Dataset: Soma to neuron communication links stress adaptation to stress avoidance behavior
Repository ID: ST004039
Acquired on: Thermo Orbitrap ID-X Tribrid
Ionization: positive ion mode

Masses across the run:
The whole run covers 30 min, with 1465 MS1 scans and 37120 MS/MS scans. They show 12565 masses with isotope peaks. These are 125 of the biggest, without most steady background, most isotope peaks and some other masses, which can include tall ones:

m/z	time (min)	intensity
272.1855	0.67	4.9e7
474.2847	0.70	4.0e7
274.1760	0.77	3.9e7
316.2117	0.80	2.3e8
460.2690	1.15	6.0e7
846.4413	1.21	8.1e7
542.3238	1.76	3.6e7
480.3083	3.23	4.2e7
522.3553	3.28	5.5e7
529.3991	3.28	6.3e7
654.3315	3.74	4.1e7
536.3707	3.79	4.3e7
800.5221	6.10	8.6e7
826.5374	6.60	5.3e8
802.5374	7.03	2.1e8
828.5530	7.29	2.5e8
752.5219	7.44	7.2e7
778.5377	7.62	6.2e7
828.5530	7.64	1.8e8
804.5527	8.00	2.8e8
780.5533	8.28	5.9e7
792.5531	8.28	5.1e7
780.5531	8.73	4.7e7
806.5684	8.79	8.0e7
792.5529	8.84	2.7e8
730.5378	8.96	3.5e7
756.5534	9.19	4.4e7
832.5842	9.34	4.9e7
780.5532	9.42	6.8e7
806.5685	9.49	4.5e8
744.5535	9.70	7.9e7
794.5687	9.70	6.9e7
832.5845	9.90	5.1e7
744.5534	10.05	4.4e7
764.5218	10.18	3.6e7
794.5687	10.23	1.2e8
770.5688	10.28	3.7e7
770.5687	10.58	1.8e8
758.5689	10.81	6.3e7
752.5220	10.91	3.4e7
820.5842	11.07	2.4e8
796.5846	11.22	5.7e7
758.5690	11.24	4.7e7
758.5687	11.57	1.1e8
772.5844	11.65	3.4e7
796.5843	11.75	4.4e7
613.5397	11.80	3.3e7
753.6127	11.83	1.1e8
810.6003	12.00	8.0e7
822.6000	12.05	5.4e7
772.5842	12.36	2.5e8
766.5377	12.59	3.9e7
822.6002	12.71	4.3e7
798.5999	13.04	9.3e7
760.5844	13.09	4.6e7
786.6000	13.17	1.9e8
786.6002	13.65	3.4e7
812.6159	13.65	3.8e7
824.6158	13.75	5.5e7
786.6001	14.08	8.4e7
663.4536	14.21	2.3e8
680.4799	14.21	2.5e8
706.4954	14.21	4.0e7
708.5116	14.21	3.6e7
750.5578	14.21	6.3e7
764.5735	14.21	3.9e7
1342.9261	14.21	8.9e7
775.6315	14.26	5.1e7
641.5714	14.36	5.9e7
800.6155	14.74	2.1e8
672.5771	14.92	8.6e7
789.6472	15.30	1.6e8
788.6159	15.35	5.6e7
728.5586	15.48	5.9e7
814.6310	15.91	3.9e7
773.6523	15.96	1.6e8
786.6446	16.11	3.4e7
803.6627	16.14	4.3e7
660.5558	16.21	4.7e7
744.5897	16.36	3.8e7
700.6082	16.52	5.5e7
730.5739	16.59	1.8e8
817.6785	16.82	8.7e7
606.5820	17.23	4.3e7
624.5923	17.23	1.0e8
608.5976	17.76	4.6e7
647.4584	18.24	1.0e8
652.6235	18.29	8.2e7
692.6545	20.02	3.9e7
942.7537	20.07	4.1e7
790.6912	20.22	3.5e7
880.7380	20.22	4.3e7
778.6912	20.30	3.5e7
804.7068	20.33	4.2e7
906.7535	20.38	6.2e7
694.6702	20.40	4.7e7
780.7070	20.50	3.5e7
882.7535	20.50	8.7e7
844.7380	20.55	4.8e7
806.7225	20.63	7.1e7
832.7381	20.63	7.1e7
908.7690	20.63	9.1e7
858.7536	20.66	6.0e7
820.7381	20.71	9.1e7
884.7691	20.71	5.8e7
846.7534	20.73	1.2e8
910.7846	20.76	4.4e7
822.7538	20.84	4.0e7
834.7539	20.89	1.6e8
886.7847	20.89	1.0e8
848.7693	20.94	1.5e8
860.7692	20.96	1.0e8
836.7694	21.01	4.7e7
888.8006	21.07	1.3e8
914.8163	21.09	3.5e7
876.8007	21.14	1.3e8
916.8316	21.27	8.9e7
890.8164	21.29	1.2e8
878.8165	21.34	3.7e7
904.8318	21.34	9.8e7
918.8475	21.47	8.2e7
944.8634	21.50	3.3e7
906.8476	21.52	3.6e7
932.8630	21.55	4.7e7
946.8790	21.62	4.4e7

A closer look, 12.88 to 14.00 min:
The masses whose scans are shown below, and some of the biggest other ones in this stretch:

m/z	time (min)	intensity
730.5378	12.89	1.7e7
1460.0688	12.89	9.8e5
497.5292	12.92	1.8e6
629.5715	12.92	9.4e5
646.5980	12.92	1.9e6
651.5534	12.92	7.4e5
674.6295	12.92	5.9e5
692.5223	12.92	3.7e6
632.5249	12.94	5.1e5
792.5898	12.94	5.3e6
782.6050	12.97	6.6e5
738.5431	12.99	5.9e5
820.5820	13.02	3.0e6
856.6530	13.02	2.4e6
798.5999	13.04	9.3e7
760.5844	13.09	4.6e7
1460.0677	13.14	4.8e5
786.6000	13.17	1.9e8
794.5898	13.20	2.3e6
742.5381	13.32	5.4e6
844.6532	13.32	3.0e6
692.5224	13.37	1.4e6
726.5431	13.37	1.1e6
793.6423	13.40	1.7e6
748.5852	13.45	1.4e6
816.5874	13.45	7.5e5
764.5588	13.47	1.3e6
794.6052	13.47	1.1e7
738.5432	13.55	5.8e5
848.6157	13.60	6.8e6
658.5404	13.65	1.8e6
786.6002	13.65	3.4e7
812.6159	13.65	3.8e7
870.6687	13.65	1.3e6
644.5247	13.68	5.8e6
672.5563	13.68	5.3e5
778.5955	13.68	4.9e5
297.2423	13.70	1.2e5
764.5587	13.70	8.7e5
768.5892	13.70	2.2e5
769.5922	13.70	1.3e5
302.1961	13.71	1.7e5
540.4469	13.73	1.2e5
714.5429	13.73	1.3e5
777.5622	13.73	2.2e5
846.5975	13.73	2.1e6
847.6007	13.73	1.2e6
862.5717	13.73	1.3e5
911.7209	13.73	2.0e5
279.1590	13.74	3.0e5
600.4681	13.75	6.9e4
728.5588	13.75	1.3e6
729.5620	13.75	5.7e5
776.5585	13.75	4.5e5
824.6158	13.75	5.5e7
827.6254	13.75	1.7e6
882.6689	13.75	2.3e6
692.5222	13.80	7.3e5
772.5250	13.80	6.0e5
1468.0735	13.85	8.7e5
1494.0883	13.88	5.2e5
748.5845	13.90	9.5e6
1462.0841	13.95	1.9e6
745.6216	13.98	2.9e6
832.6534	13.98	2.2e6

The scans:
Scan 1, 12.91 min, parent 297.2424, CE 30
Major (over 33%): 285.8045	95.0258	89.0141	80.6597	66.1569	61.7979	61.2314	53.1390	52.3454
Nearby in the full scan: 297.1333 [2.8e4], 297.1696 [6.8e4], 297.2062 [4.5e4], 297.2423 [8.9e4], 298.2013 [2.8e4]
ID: Tentative composition C18H33O3+. A better scan would help confirm this. Much of the strong signal is not assigned to this ion. The spectrum may be mixed.

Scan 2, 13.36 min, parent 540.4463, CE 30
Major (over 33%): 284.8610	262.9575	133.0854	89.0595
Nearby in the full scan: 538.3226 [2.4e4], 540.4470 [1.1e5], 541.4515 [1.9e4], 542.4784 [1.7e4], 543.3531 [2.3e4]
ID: [M+NH4]+ of C28H58O8; a weak lead is CCCCCCCCCCCCCCOCCOCCOCCOCCOCCOCCOCCO or something close to it. (p = 0.51).
Candidates for C28H58O8 [M+NH4]+, with the chance of each: CCCCCCCCCCCCCCOCCOCCOCCOCCOCCOCCOCCO (0.37); other (0.63)

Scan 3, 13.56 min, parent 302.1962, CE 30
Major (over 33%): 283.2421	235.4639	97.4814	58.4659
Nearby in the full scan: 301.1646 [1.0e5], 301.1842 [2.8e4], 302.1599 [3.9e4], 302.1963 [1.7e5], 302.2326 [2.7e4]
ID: Tentative composition C15H28NO5+. A better scan would help confirm this. Much of the strong signal is not assigned to this ion.

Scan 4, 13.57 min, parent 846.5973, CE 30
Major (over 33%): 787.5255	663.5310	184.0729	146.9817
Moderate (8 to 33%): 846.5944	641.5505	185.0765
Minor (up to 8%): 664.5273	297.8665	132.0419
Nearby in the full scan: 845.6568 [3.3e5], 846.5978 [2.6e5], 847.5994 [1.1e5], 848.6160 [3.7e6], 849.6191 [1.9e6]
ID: Assigned ions: 641.5505 C42H73O4+, 146.9817 C2H5NaO4P+. Tentative composition C47H86NNaO8P+.

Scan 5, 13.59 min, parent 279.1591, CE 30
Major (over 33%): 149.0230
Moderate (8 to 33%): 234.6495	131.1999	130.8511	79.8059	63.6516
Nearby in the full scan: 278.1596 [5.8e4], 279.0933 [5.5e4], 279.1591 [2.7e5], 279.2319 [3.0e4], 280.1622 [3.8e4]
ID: The ion is C16H23O4+. (p = 0.98). Class: Benzene and substituted derivatives. A better scan would help confirm this.
Candidates for C16H22O4 [M+H]+, with the chance of each: Dibutyl phthalate, CCCCOC(=O)c1ccccc1C(=O)OCCCC (0.24); Diisobutyl phthalate, CC(C)COC(=O)c1ccccc1C(=O)OCC(C)C (0.13); other (0.63)

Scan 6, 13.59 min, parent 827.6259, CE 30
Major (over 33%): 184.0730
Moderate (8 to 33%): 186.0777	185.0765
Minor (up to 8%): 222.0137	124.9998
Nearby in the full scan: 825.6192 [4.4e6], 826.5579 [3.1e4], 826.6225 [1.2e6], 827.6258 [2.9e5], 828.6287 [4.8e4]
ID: Tentative composition C46H88N2O8P+. (p = 0.52)

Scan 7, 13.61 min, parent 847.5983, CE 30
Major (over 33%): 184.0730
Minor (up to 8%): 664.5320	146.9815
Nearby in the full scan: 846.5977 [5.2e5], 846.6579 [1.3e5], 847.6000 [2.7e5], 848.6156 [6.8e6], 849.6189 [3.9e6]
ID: Tentative composition C47H86NNaO8P+. The selected precursor is its M+1 isotope peak. (p = 0.80)

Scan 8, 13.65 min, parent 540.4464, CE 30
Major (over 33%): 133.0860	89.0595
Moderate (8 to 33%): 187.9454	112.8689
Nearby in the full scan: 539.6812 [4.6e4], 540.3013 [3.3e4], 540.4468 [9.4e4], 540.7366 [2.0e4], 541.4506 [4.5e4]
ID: C28H62NO8+; most likely C28H58O8 as [M+NH4]+. No structure assigned. (p = 0.72) The spectrum may be mixed.
Candidates for C28H58O8 [M+NH4]+, with the chance of each: CCCCCCCCCCCCCCOCCOCCOCCOCCOCCOCCOCCO (0.37); other (0.63)

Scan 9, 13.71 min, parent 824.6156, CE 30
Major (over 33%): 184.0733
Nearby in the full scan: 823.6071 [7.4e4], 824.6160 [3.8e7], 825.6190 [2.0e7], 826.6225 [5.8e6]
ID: Elutes with scan 4, and the two masses fit one molecule, C47H86NO8P, as [M+Na]+ there and [M+H]+ here. So this ion is probably C47H87NO8P+.

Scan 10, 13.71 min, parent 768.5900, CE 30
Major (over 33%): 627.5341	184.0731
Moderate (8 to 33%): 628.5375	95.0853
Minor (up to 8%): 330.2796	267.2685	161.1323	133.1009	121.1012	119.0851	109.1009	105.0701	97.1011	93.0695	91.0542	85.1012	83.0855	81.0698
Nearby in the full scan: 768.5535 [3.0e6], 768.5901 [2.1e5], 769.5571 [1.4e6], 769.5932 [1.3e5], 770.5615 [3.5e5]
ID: Tentative composition C44H83NO7P+. The spectrum may be mixed.

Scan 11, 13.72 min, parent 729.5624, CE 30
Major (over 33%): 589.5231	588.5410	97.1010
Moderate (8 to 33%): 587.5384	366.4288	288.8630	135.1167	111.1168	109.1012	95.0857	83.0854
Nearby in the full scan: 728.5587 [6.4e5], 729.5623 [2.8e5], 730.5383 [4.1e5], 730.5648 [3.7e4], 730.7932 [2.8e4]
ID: The ion is C41H79NO7P+. (p = 0.96) Class: Glycerophospholipids. The selected precursor is its M+1 isotope peak.

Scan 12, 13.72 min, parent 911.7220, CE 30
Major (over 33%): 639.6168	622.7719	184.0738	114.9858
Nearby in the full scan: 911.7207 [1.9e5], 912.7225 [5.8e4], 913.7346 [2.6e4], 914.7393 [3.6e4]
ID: A weak lead: PC 44:4, C52H96NO8P, [M+NH4]+. A better scan would help confirm this. (p = 0.65)

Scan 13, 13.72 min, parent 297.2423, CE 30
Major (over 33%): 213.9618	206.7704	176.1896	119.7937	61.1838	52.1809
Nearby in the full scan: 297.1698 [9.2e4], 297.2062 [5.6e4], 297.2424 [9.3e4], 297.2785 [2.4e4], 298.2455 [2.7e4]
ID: Tentative composition C18H33O3+. Much of the strong signal is not assigned to this ion. The spectrum may be mixed.

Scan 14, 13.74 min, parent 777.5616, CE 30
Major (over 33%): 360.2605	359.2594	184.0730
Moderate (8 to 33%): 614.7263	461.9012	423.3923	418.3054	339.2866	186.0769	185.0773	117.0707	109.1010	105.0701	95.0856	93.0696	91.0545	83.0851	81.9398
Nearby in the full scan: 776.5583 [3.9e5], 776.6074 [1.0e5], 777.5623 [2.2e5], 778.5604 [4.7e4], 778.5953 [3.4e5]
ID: The ion is C45H79NO7P+. The selected precursor is its M+1 isotope peak. (p = 0.96)

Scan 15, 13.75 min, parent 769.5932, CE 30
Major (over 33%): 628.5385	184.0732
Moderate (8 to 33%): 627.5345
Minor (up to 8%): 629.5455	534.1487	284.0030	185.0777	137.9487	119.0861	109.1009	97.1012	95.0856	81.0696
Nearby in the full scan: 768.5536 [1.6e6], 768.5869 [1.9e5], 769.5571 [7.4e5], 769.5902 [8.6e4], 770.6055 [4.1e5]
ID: Tentative composition C44H83NO7P+. The spectrum may be mixed.

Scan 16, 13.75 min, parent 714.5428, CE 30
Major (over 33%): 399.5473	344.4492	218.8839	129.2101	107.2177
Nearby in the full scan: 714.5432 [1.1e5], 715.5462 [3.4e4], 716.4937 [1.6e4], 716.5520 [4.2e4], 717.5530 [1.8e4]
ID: Tentative composition C40H77NO7P+. A better scan would help confirm this. Much of the strong signal is not assigned to this ion.

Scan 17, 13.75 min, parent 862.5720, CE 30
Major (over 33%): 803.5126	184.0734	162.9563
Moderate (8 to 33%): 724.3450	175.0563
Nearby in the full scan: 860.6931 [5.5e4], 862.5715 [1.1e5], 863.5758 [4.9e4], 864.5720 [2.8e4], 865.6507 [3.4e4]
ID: Comes out with scan 9, and the two masses fit one molecule, C47H86NO8P, as [M+H]+ there and [M+K]+ here. The ion is then C47H86KNO8P+.

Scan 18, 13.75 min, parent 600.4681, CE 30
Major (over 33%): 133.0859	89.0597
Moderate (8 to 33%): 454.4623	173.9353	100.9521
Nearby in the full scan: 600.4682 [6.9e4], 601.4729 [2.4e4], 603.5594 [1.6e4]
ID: Peaks explained: 133.0859 C6H13O3+, 89.0597 C4H9O2+. Polidocanol, CCCCCCCCCCCCOCCOCCOCCOCCOCCOCCOCCOCCOCCO or a close isomer (C30H62O10, [M+NH4]+). (p = 0.95). Class: Organooxygen compounds.
Candidates for C30H62O10 [M+NH4]+, with the chance of each: Polidocanol, CCCCCCCCCCCCOCCOCCOCCOCCOCCOCCOCCOCCOCCO (0.49); CCCCCCOCCOCCOCCOCCOCCOCCOCCOCCOCCOCCCCCC (0.12); CCCCCCCOCCOCCOCCOCCOCCOCCOCCOCCOCCOCCCCC (0.10); CCCCCCCCOCCOCCOCCOCCOCCOCCOCCOCCOCCOCCCC (0.03); other (0.26)

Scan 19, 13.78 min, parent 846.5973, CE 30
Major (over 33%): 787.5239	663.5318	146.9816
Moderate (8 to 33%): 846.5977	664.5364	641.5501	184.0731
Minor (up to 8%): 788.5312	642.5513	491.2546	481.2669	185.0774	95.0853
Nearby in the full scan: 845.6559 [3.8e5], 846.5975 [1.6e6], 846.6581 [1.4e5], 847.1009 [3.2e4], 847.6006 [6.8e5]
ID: Elutes with scan 9, and together they fit one molecule, C47H86NO8P, as [M+H]+ there and [M+Na]+ here. That would make the ion C47H86NNaO8P+.

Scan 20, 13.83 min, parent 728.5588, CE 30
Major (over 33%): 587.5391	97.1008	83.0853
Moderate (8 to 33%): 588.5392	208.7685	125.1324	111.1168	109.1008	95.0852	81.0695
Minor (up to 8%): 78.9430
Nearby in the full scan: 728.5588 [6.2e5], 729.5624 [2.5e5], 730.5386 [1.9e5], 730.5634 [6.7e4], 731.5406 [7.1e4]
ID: Fragment formulas: 587.5391 C39H71O3+, 97.1008 C7H13+, 83.0853 C6H11+. The ion is C41H79NO7P+. (p = 0.99)

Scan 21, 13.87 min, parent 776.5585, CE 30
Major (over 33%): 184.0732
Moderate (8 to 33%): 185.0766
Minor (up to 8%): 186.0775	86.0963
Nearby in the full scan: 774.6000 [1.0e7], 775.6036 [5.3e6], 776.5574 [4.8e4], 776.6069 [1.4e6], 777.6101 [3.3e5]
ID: The ion is C45H79NO7P+. (p = 0.95) Class: Glycerophospholipids.

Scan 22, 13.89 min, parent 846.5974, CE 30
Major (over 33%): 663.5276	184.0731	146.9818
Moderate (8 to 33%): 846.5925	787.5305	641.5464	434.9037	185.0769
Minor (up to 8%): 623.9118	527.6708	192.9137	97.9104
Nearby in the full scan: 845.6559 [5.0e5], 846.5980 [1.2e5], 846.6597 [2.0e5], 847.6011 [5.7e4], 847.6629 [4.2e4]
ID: Appears at about the same time as scan 9, and together they fit one molecule, C47H86NO8P, as [M+H]+ there and [M+Na]+ here. So this ion is probably C47H86NNaO8P+.

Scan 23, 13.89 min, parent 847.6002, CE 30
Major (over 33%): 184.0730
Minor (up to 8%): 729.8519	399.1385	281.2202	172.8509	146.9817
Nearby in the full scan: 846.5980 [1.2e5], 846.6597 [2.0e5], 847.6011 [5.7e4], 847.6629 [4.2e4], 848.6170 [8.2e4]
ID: The ion is C47H86NNaO8P+. (p = 0.94) Class: Glycerophospholipids. The selected precursor is its M+1 isotope peak.

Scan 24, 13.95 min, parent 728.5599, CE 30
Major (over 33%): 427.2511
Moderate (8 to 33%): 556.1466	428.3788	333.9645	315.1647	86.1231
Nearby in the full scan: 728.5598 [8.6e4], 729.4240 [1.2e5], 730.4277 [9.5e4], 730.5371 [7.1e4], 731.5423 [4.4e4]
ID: Tentative composition C41H79NO7P+. A better scan would help confirm this.

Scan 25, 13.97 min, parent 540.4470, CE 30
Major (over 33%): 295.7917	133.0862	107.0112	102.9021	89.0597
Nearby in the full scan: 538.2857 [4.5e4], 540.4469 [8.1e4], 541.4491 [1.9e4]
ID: C28H62NO8+; most likely C28H58O8 as [M+NH4]+. No structure assigned. Much of the strong signal is not assigned to this ion.

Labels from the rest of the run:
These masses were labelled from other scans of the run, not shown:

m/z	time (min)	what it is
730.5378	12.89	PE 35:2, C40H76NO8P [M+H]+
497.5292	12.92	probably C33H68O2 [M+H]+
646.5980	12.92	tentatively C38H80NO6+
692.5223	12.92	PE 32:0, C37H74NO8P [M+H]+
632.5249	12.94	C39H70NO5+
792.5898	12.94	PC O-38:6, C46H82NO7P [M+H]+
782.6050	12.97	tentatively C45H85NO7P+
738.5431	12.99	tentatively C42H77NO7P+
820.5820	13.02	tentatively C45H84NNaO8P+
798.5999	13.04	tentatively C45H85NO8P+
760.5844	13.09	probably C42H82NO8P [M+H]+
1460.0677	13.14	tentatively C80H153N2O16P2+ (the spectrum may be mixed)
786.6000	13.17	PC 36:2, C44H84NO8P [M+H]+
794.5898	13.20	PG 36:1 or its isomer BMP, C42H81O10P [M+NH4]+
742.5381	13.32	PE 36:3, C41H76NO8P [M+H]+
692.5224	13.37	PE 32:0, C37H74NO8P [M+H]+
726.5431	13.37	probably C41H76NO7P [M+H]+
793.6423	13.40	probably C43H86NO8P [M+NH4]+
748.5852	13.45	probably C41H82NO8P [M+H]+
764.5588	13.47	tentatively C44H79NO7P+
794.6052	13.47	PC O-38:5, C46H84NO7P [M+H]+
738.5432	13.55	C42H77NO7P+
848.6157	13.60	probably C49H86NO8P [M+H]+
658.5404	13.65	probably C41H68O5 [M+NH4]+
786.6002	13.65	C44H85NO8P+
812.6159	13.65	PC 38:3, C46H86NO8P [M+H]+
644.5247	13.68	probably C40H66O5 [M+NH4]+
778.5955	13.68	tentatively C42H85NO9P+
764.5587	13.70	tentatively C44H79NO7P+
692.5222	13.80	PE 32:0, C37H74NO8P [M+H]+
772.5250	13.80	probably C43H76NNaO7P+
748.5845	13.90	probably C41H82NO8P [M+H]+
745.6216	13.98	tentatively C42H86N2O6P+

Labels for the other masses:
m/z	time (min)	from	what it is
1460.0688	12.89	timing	probably [2M+H]+ of the molecule that gives 730.5378 (PE 35:2)
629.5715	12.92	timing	probably [M+H]+ of the molecule that gives 646.5980 (tentatively C38H76O6)
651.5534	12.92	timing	probably [M+Na]+ of the molecule that gives 646.5980 (tentatively C38H76O6)
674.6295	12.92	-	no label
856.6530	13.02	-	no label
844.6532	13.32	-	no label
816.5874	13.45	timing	probably [M+Na]+ of the molecule that gives 794.6052 (PC O-38:5)
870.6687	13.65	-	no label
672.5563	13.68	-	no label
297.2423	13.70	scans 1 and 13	tentatively C18H33O3+ (the spectrum may be mixed)
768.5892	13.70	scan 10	tentatively C44H83NO7P+ (the spectrum may be mixed)
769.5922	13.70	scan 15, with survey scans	probably an isotope peak of 768.5892
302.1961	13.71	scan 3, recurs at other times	tentatively C15H28NO5+ (the spectrum may be mixed) (perhaps background, or a peak's tail)
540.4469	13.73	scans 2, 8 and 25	tentatively CCCCCCCCCCCCCCOCCOCCOCCOCCOCCOCCOCCO or an isomer, C28H58O8 [M+NH4]+, usually a lab contaminant
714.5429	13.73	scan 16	tentatively C40H77NO7P+ (the spectrum may be mixed)
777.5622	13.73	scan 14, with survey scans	probably an isotope peak of 776.5585
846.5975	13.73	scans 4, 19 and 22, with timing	probably [M+Na]+ of the molecule that gives 824.6158 (C47H86NO8P)
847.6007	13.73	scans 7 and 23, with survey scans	probably an isotope peak of 846.5975
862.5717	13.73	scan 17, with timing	probably [M+K]+ of the molecule that gives 824.6158 (C47H86NO8P)
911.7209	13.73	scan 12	tentatively PC 44:4, C52H96NO8P [M+NH4]+
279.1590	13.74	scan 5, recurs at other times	probably C16H23O4+ (perhaps background, or a peak's tail)
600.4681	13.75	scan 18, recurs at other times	Polidocanol or an isomer, C30H62O10 [M+NH4]+, usually a lab contaminant (perhaps background, or a peak's tail)
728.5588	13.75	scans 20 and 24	C41H79NO7P+
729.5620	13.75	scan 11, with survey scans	probably an isotope peak of 728.5588
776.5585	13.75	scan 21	C45H79NO7P+
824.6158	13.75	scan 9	probably C47H86NO8P [M+H]+
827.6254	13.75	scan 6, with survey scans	probably an isotope peak of 824.6158, and not the ion that its scan alone suggests
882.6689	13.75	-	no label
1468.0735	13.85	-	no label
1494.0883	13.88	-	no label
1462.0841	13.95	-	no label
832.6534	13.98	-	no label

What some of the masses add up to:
- At 12.89 min, 2 masses probably come from one molecule, PE 35:2 (C40H76NO8P): 730.5378 [M+H]+ and 1460.0688 [2M+H]+.
- At 12.92 min, 3 masses probably come from one molecule, C38H76O6: 646.5980 [M+NH4]+, 629.5715 [M+H]+ and 651.5534 [M+Na]+.
- At 13.47 min, 2 masses probably come from one molecule, PC O-38:5 (C46H84NO7P): 794.6052 [M+H]+ and 816.5874 [M+Na]+.
- At 13.75 min, 3 masses probably come from one molecule, C47H86NO8P: 824.6158 [M+H]+, 846.5975 [M+Na]+ and 862.5717 [M+K]+.